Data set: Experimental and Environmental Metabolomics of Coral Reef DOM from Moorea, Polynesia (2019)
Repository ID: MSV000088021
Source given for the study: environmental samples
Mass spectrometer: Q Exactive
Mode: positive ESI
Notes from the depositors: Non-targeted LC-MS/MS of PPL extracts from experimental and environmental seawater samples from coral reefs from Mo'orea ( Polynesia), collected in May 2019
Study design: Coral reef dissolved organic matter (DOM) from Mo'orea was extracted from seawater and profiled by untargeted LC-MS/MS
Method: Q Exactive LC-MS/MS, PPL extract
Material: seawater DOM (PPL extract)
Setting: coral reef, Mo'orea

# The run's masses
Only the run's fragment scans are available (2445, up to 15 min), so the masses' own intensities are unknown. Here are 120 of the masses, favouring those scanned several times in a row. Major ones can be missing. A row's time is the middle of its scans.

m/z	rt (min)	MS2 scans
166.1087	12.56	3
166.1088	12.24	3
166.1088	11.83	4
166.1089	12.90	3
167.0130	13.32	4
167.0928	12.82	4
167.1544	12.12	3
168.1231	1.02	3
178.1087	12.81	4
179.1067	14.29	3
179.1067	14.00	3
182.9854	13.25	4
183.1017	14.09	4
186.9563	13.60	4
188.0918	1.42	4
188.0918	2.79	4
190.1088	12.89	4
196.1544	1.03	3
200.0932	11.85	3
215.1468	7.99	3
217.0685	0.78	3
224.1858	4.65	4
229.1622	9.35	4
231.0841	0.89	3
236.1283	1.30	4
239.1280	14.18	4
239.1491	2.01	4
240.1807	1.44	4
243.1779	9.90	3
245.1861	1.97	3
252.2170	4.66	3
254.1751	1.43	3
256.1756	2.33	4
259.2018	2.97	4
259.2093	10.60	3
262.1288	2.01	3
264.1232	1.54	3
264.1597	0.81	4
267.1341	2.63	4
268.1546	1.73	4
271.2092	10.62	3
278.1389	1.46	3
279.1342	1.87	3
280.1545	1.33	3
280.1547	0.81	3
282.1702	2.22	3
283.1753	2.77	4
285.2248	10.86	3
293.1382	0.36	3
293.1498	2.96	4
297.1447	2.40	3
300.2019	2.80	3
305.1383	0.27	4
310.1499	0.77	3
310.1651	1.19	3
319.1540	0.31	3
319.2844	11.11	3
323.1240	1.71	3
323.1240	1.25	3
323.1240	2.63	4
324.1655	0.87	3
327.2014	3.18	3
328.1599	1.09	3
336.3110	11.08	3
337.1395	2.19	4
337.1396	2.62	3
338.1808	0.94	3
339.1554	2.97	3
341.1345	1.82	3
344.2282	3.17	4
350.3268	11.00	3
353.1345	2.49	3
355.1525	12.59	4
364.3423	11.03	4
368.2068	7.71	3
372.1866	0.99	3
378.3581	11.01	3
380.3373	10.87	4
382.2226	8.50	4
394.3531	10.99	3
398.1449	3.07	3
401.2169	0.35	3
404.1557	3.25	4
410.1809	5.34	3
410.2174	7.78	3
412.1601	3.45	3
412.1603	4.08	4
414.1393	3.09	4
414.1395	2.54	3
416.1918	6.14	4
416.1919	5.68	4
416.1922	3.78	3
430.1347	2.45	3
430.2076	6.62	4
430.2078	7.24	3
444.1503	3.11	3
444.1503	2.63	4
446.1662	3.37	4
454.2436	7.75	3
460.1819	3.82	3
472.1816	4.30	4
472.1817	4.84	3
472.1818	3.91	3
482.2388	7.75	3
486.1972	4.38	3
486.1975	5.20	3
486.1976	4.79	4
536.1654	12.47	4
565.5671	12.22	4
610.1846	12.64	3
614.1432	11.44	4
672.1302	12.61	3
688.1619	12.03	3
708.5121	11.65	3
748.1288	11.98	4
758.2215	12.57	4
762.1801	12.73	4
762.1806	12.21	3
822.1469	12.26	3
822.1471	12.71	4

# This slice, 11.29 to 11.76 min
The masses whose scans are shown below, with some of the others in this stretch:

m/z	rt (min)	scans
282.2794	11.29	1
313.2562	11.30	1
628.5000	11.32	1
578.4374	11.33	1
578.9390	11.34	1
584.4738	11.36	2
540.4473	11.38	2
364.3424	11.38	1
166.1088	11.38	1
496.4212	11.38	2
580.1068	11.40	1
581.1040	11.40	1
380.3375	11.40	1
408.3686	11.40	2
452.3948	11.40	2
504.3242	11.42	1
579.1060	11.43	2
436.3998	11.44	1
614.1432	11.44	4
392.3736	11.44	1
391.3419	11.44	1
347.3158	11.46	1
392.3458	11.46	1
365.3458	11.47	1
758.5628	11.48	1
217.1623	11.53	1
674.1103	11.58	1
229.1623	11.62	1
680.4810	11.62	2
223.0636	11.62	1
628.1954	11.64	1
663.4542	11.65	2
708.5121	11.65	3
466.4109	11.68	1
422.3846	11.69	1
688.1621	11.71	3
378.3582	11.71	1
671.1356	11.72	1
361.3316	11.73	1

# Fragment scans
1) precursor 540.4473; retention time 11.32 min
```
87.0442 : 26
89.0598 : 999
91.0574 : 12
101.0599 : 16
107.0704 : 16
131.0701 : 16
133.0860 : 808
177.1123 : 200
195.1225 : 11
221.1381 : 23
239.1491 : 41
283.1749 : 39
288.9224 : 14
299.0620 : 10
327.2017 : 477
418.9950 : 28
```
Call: [M+NH4]+ of C28H58O8; a weak lead is CCCCCCCCCCCCCCOCCOCCOCCOCCOCCOCCOCCO or something close to it. Estimated probability 0.61.
Annotated peaks: 327.2017: C14H31O8+; 239.1491: C10H23O6+

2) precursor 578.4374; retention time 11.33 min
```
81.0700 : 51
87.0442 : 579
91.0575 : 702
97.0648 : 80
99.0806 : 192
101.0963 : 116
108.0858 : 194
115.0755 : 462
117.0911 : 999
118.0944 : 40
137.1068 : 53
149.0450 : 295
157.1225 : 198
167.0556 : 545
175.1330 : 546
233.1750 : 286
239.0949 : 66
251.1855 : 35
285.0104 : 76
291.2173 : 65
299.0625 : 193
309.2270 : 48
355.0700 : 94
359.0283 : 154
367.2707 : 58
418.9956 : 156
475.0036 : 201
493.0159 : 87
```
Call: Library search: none. No formula scored well. By mass alone: 157.1225 C9H17O2+, 149.0450 C5H9O5+, 117.0911 C6H13O2+, 115.0755 C6H11O2+, 101.0963 C6H13O+, 99.0806 C6H11O+, 97.0648 C6H9O+, 87.0442 C4H7O2+, 81.0700 C6H9+.

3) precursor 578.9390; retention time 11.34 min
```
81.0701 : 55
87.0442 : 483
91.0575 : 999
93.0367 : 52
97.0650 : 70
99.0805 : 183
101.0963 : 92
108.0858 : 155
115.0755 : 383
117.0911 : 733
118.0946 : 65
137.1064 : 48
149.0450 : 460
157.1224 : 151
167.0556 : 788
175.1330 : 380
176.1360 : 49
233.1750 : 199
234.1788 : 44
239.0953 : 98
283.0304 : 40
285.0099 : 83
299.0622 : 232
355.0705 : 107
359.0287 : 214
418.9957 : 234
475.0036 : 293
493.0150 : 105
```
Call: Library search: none. No formula scored well. By mass alone: 157.1224 C9H17O2+, 149.0450 C5H9O5+, 117.0911 C6H13O2+, 115.0755 C6H11O2+, 101.0963 C6H13O+, 99.0805 C6H11O+, 97.0650 C6H9O+, 87.0442 C4H7O2+, 81.0701 C6H9+.

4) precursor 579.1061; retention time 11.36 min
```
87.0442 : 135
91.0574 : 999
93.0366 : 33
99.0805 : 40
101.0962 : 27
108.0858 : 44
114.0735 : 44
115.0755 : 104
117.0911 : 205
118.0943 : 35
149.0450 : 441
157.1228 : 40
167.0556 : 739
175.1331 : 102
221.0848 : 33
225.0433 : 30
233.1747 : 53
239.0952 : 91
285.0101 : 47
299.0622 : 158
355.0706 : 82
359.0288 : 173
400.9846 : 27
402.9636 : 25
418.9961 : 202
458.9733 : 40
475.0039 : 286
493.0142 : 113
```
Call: Reads as siloxane background ion. Estimated probability 0.95.

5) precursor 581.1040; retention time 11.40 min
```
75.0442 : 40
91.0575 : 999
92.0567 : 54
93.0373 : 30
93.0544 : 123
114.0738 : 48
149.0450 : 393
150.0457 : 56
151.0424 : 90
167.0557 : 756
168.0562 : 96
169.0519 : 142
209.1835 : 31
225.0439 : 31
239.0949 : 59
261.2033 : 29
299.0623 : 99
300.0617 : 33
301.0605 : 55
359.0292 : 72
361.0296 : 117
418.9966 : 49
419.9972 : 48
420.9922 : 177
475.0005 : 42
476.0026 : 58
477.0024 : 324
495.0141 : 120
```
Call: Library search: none. No formula scored well. By mass alone: 149.0450 C5H9O5+, 93.0544 C3H9O3+.

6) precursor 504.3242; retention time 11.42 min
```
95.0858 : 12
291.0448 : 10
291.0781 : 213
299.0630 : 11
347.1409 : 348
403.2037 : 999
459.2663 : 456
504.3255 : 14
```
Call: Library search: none. Ranked ion formulas (unconfirmed): C29H47NO4P+ 0.39. Neutral losses: C2H7N to 459.2663.

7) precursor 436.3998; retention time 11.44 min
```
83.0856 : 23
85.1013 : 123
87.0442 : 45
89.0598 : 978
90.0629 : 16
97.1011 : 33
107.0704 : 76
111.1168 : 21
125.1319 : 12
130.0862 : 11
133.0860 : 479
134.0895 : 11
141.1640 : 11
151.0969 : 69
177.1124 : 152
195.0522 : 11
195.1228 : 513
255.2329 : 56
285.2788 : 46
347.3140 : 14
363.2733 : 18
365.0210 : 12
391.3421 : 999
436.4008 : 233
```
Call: [M+NH4]+ of C24H50O5; a weak lead is 2-[2-[2-(2-hexadecoxyethoxy)ethoxy]ethoxy]ethanol, CCCCCCCCCCCCCCCCOCCOCCOCCOCCO or something close to it. Estimated probability 0.60.
Annotated peaks: 436.4008: C24H54NO5+ (precursor); 391.3421: C22H47O5+ (C2H7N lost); 195.1228: C8H19O5+; 151.0969: C6H15O4+; 107.0704: C4H11O3+; 87.0442: C4H7O2+; 85.1013: C6H13+

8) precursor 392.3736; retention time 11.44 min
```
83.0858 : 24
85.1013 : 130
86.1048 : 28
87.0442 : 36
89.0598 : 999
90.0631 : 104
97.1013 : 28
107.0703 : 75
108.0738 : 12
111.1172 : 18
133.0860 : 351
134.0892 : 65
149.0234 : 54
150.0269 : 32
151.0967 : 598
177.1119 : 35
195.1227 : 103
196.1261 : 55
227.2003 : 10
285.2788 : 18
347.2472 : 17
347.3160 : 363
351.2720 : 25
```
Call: [M+NH4]+ of C22H46O4; a weak lead is 2-[2-(2-hexadecoxyethoxy)ethoxy]ethanol, CCCCCCCCCCCCCCCCOCCOCCOCCO or something close to it. Estimated probability 0.50. Likely class: Organooxygen compounds.
Annotated peaks: 347.3160: C20H43O4+ (C2H7N lost); 151.0967: C6H15O4+; 107.0703: C4H11O3+; 85.1013: C6H13+

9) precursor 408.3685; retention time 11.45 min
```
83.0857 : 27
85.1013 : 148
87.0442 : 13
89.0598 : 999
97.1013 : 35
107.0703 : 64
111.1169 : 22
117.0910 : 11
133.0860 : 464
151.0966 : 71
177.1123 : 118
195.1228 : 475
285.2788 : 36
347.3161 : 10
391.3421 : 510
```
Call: [M+NH4]+ of C22H46O5; a weak lead is 2-[2-[2-(2-tetradecoxyethoxy)ethoxy]ethoxy]ethanol, CCCCCCCCCCCCCCOCCOCCOCCOCCO or something close to it. Estimated probability 0.69.
Annotated peaks: 391.3421: C22H47O5+ (NH3 lost); 195.1228: C8H19O5+; 151.0966: C6H15O4+; 107.0703: C4H11O3+; 85.1013: C6H13+

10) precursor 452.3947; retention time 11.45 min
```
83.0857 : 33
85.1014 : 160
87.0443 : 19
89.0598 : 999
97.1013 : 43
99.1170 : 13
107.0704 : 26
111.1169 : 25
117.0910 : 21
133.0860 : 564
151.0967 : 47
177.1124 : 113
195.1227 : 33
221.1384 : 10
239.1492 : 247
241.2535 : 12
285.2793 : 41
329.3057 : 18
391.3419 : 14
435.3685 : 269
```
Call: [M+NH4]+ of C24H50O6; probably CCCCCCCCCCCCCCOCCOCCOCCOCCOCCO or a near isomer. Estimated probability 0.73. Likely class: Organooxygen compounds.
Annotated peaks: 435.3685: C24H51O6+ (NH3 lost); 239.1492: C10H23O6+; 151.0967: C6H15O4+; 97.1013: C7H13+; 85.1014: C6H13+

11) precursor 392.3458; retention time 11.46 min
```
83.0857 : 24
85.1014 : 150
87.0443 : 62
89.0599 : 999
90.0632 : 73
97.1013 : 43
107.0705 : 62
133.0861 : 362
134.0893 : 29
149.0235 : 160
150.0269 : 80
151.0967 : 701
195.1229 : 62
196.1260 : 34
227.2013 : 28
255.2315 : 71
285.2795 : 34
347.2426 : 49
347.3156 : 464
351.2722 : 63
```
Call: Best ion formula, uncertain: C22H47O5+. What was isolated is the M+1 isotope of that ion. Estimated probability 0.71.

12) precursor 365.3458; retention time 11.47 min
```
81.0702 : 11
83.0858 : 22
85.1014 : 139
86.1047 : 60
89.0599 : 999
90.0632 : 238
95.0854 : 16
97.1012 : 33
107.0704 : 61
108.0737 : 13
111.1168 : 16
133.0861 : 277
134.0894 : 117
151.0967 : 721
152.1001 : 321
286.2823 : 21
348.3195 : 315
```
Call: [M+NH4]+ of C20H42O4; a weak lead is 2-[2-(2-tetradecoxyethoxy)ethoxy]ethanol, CCCCCCCCCCCCCCOCCOCCOCCO or something close to it. What was isolated is the M+1 isotope of that ion. Estimated probability 0.57.

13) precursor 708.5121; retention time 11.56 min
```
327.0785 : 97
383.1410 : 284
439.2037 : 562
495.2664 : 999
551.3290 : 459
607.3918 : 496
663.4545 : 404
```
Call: Reads as siloxane background ion. A better scan would help confirm this. Estimated probability 0.93.

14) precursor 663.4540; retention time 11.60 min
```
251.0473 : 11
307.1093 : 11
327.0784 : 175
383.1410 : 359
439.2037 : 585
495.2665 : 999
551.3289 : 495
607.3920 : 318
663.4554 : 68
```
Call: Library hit: Tris(2,4-di-tert-butylphenyl)phosphate; C42H63O4P; [M+H]+; CC(C)(C)c1ccc(OP(=O)(Oc2ccc(C(C)(C)C)cc2C(C)(C)C)Oc2ccc(C(C)(C)C)cc2C(C)(C)C)c(C(C)(C)C)c1. Isomers are not excluded.
Annotated peaks: 663.4554: C42H64O4P+ (precursor); 607.3920: C38H56O4P+ (C4H8 lost); 551.3289: C34H48O4P+; 495.2665: C30H40O4P+; 439.2037: C26H32O4P+; 383.1410: C22H24O4P+

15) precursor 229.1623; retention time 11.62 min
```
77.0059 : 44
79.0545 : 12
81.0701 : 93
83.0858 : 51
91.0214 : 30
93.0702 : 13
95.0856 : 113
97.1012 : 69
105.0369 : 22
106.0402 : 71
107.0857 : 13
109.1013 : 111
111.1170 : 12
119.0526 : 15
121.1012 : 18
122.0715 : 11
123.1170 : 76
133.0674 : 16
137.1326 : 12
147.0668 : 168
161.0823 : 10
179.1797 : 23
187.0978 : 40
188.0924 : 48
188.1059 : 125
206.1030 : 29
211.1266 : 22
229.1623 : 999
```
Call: Best ion formula, uncertain: C13H25OS+. The call may need more than this one scan. Estimated probability 0.79.
Annotated peaks: 229.1623: C13H25OS+ (precursor); 179.1797: C13H23+ (H2OS lost); 137.1326: C10H17+ (C3H8OS lost); 133.0674: C6H13OS+ (C7H12 lost); 123.1170: C9H15+; 121.1012: C9H13+; 119.0526: C5H11OS+; 111.1170: C8H15+; 109.1013: C8H13+; 107.0857: C8H11+; 105.0369: C4H9OS+; 97.1012: C7H13+; 95.0856: C7H11+; 93.0702: C7H9+; 91.0214: C3H7OS+; 83.0858: C6H11+; 81.0701: C6H9+; 79.0545: C6H7+; 77.0059: C2H5OS+

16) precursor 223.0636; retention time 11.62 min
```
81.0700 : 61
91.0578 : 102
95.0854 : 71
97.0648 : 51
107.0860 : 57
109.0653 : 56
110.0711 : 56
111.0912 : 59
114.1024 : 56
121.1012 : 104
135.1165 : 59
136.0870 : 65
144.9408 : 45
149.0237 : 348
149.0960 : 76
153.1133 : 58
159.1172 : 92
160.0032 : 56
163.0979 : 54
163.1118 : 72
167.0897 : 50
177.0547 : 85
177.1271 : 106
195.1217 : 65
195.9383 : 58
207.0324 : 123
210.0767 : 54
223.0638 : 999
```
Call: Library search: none. No formula scored well. By mass alone: 163.0979 C8H11N4+, 136.0870 C7H10N3+, 110.0711 C5H8N3+, 109.0653 C7H9O+, 107.0860 C8H11+, 97.0648 C6H9O+, 95.0854 C7H11+, 81.0700 C6H9+. Possible markers: 110.0711 (histidine immonium).

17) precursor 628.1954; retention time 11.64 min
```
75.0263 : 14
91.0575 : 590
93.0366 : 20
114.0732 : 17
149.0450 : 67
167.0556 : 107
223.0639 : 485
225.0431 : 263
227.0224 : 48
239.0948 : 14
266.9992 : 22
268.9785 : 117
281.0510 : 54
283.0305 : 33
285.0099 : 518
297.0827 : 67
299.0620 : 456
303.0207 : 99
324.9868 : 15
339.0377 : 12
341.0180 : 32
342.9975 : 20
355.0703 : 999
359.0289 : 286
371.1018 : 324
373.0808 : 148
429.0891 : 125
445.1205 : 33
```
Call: Reads as siloxane background ion. Estimated probability 0.95.

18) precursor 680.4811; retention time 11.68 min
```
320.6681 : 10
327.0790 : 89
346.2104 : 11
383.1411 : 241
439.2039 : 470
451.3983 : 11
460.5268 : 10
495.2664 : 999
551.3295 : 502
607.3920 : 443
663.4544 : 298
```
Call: Appears at about the same time as scan 14, and the two masses fit one molecule, C42H63O4P, as [M+H]+ there and [M+NH4]+ here. Likely Tris(2,4-di-tert-butylphenyl)phosphate, CC(C)(C)c1ccc(OP(=O)(Oc2ccc(C(C)(C)C)cc2C(C)(C)C)Oc2ccc(C(C)(C)C)cc2C(C)(C)C)c(C(C)(C)C)c1 (C42H63O4P, [M+NH4]+). Estimated probability 0.84.
Annotated peaks: 663.4544: C42H64O4P+ (NH3 lost); 607.3920: C38H56O4P+ (C4H11N lost); 551.3295: C34H48O4P+; 495.2664: C30H40O4P+; 439.2039: C26H32O4P+; 383.1411: C22H24O4P+; 327.0790: C18H16O4P+
Possible structures for C42H63O4P [M+NH4]+ (probability): Tris(2,4-di-tert-butylphenyl)phosphate, CC(C)(C)c1ccc(OP(=O)(Oc2ccc(C(C)(C)C)cc2C(C)(C)C)Oc2ccc(C(C)(C)C)cc2C(C)(C)C)c(C(C)(C)C)c1, p=84%; not listed, p=16%

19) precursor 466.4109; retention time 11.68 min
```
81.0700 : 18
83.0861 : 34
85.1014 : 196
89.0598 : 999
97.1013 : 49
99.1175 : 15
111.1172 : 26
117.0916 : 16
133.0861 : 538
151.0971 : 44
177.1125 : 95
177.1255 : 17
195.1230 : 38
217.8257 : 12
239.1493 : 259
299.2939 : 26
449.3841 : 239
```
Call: [M+NH4]+ of C25H52O6; a weak lead is CCCCCCCCCCCCCCCOCCOCCOCCOCCOCCO or something close to it. Estimated probability 0.54.
Annotated peaks: 449.3841: C25H53O6+ (NH3 lost); 239.1493: C10H23O6+; 151.0971: C6H15O4+; 97.1013: C7H13+; 85.1014: C6H13+

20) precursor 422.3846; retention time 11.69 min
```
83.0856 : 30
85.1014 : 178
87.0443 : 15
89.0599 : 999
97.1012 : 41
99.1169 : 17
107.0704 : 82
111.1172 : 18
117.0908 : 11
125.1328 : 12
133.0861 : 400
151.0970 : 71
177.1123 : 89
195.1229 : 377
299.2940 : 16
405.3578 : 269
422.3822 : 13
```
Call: [M+NH4]+ of C23H48O5; a weak lead is 2-[2-[2-(2-pentadecoxyethoxy)ethoxy]ethoxy]ethanol, CCCCCCCCCCCCCCCOCCOCCOCCOCCO or something close to it. Estimated probability 0.52.
Annotated peaks: 422.3822: C23H52NO5+ (precursor); 405.3578: C23H49O5+ (NH3 lost); 195.1229: C8H19O5+; 151.0970: C6H15O4+; 107.0704: C4H11O3+; 97.1012: C7H13+; 85.1014: C6H13+

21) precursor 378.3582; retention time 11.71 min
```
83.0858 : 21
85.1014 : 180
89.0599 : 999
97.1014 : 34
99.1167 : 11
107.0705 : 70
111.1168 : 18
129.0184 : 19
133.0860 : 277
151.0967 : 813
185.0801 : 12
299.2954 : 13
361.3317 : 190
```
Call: [M+NH4]+ of C21H44O4; a weak lead is 2-[2-(2-pentadecoxyethoxy)ethoxy]ethanol, CCCCCCCCCCCCCCCOCCOCCOCCO or something close to it. Estimated probability 0.66. Likely class: Organooxygen compounds.
Annotated peaks: 361.3317: C21H45O4+ (NH3 lost); 151.0967: C6H15O4+; 107.0705: C4H11O3+; 85.1014: C6H13+

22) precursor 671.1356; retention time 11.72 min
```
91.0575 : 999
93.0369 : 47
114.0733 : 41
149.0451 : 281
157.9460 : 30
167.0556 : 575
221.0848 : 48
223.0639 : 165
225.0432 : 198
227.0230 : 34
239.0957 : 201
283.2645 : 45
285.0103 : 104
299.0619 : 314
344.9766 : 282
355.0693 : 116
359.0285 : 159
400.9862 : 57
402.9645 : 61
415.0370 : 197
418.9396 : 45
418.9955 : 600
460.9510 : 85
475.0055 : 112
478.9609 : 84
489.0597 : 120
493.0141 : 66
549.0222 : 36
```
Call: Reads as siloxane background ion. Estimated probability 0.95.

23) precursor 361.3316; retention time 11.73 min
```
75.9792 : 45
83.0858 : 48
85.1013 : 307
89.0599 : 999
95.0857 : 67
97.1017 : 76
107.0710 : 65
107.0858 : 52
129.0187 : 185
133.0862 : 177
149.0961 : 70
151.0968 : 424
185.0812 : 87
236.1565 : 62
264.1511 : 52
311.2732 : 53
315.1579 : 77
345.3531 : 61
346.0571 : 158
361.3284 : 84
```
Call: Appears at about the same time as scan 21, and the two masses fit one molecule, C21H44O4, as [M+NH4]+ there and [M+H]+ here. [M+H]+ of C21H44O4; probably 2-[2-(2-pentadecoxyethoxy)ethoxy]ethanol, CCCCCCCCCCCCCCCOCCOCCOCCO or a near isomer. Estimated probability 0.72.
Annotated peaks: 361.3284: C21H45O4+ (precursor); 151.0968: C6H15O4+; 107.0858: C8H11+; 107.0710: C4H11O3+; 97.1017: C7H13+; 95.0857: C7H11+; 85.1013: C6H13+; 83.0858: C6H11+

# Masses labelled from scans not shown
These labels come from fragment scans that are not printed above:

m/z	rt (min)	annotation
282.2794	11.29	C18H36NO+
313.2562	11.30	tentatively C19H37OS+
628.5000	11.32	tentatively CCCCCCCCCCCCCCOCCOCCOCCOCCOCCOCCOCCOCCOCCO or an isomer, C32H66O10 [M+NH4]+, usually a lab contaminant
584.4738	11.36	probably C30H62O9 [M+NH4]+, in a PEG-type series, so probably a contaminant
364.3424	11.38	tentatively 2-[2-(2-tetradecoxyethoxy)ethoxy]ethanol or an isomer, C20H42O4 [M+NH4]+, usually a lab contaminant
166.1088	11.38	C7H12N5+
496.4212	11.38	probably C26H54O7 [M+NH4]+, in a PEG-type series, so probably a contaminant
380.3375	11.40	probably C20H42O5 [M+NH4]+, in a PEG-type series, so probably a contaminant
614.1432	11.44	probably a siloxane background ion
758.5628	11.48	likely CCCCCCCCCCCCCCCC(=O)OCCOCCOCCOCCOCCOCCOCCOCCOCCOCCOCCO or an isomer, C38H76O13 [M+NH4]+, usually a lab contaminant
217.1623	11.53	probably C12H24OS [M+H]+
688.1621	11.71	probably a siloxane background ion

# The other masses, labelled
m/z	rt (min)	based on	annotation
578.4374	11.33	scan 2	not assigned
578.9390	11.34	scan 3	not assigned
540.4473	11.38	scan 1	tentatively CCCCCCCCCCCCCCOCCOCCOCCOCCOCCOCCOCCO or an isomer, C28H58O8 [M+NH4]+, usually a lab contaminant
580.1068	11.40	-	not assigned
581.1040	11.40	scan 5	not assigned
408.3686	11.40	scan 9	tentatively 2-[2-[2-(2-tetradecoxyethoxy)ethoxy]ethoxy]ethanol or an isomer, C22H46O5 [M+NH4]+, usually a lab contaminant
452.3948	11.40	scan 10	likely CCCCCCCCCCCCCCOCCOCCOCCOCCOCCO or an isomer, C24H50O6 [M+NH4]+, usually a lab contaminant
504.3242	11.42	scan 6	not assigned
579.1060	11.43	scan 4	probably a siloxane background ion
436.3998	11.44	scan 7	tentatively 2-[2-[2-(2-hexadecoxyethoxy)ethoxy]ethoxy]ethanol or an isomer, C24H50O5 [M+NH4]+, usually a lab contaminant
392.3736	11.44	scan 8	tentatively 2-[2-(2-hexadecoxyethoxy)ethoxy]ethanol or an isomer, C22H46O4 [M+NH4]+, usually a lab contaminant
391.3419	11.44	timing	probably [M+H]+ of the molecule that gives 408.3686 (C22H46O5), usually a lab contaminant
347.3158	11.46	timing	probably [M+H]+ of the molecule that gives 364.3424 (tentatively 2-[2-(2-tetradecoxyethoxy)ethoxy]ethanol or an isomer), usually a lab contaminant
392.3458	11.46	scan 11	perhaps an isotope peak of C22H47O5+
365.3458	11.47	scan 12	perhaps an isotope peak of C20H46NO4+
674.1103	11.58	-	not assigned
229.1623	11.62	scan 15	tentatively C13H25OS+
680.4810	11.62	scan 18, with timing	probably [M+NH4]+ of the molecule that gives 663.4542 (putatively Tris(2,4-di-tert-butylphenyl)phosphate), usually a lab contaminant
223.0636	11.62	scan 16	not assigned
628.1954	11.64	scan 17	probably a siloxane background ion
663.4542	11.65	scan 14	putatively Tris(2,4-di-tert-butylphenyl)phosphate, C42H63O4P [M+H]+, usually a lab contaminant
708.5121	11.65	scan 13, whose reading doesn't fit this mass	not assigned
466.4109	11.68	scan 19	tentatively CCCCCCCCCCCCCCCOCCOCCOCCOCCOCCO or an isomer, C25H52O6 [M+NH4]+, usually a lab contaminant
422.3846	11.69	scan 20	tentatively 2-[2-[2-(2-pentadecoxyethoxy)ethoxy]ethoxy]ethanol or an isomer, C23H48O5 [M+NH4]+, usually a lab contaminant
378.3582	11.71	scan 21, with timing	probably [M+NH4]+ of the molecule that gives 361.3316 (likely 2-[2-(2-pentadecoxyethoxy)ethoxy]ethanol or an isomer), usually a lab contaminant
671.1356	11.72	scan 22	probably a siloxane background ion
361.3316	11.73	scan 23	likely 2-[2-(2-pentadecoxyethoxy)ethoxy]ethanol or an isomer, C21H44O4 [M+H]+, usually a lab contaminant

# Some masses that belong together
- At 11.38 min, 2 masses probably come from one molecule, tentatively 2-[2-(2-tetradecoxyethoxy)ethoxy]ethanol or an isomer (C20H42O4), usually a lab contaminant: 364.3424 [M+NH4]+ and 347.3158 [M+H]+.
- At 11.40 min, 2 masses probably come from one molecule, tentatively 2-[2-[2-(2-tetradecoxyethoxy)ethoxy]ethoxy]ethanol or an isomer (C22H46O5), usually a lab contaminant: 408.3686 [M+NH4]+ and 391.3419 [M+H]+.
- At 11.65 min, 2 masses probably come from one molecule, putatively Tris(2,4-di-tert-butylphenyl)phosphate (C42H63O4P), usually a lab contaminant: 663.4542 [M+H]+ and 680.4810 [M+NH4]+.
- At 11.73 min, 2 masses probably come from one molecule, likely 2-[2-(2-pentadecoxyethoxy)ethoxy]ethanol or an isomer (C21H44O4), usually a lab contaminant: 361.3316 [M+H]+ and 378.3582 [M+NH4]+.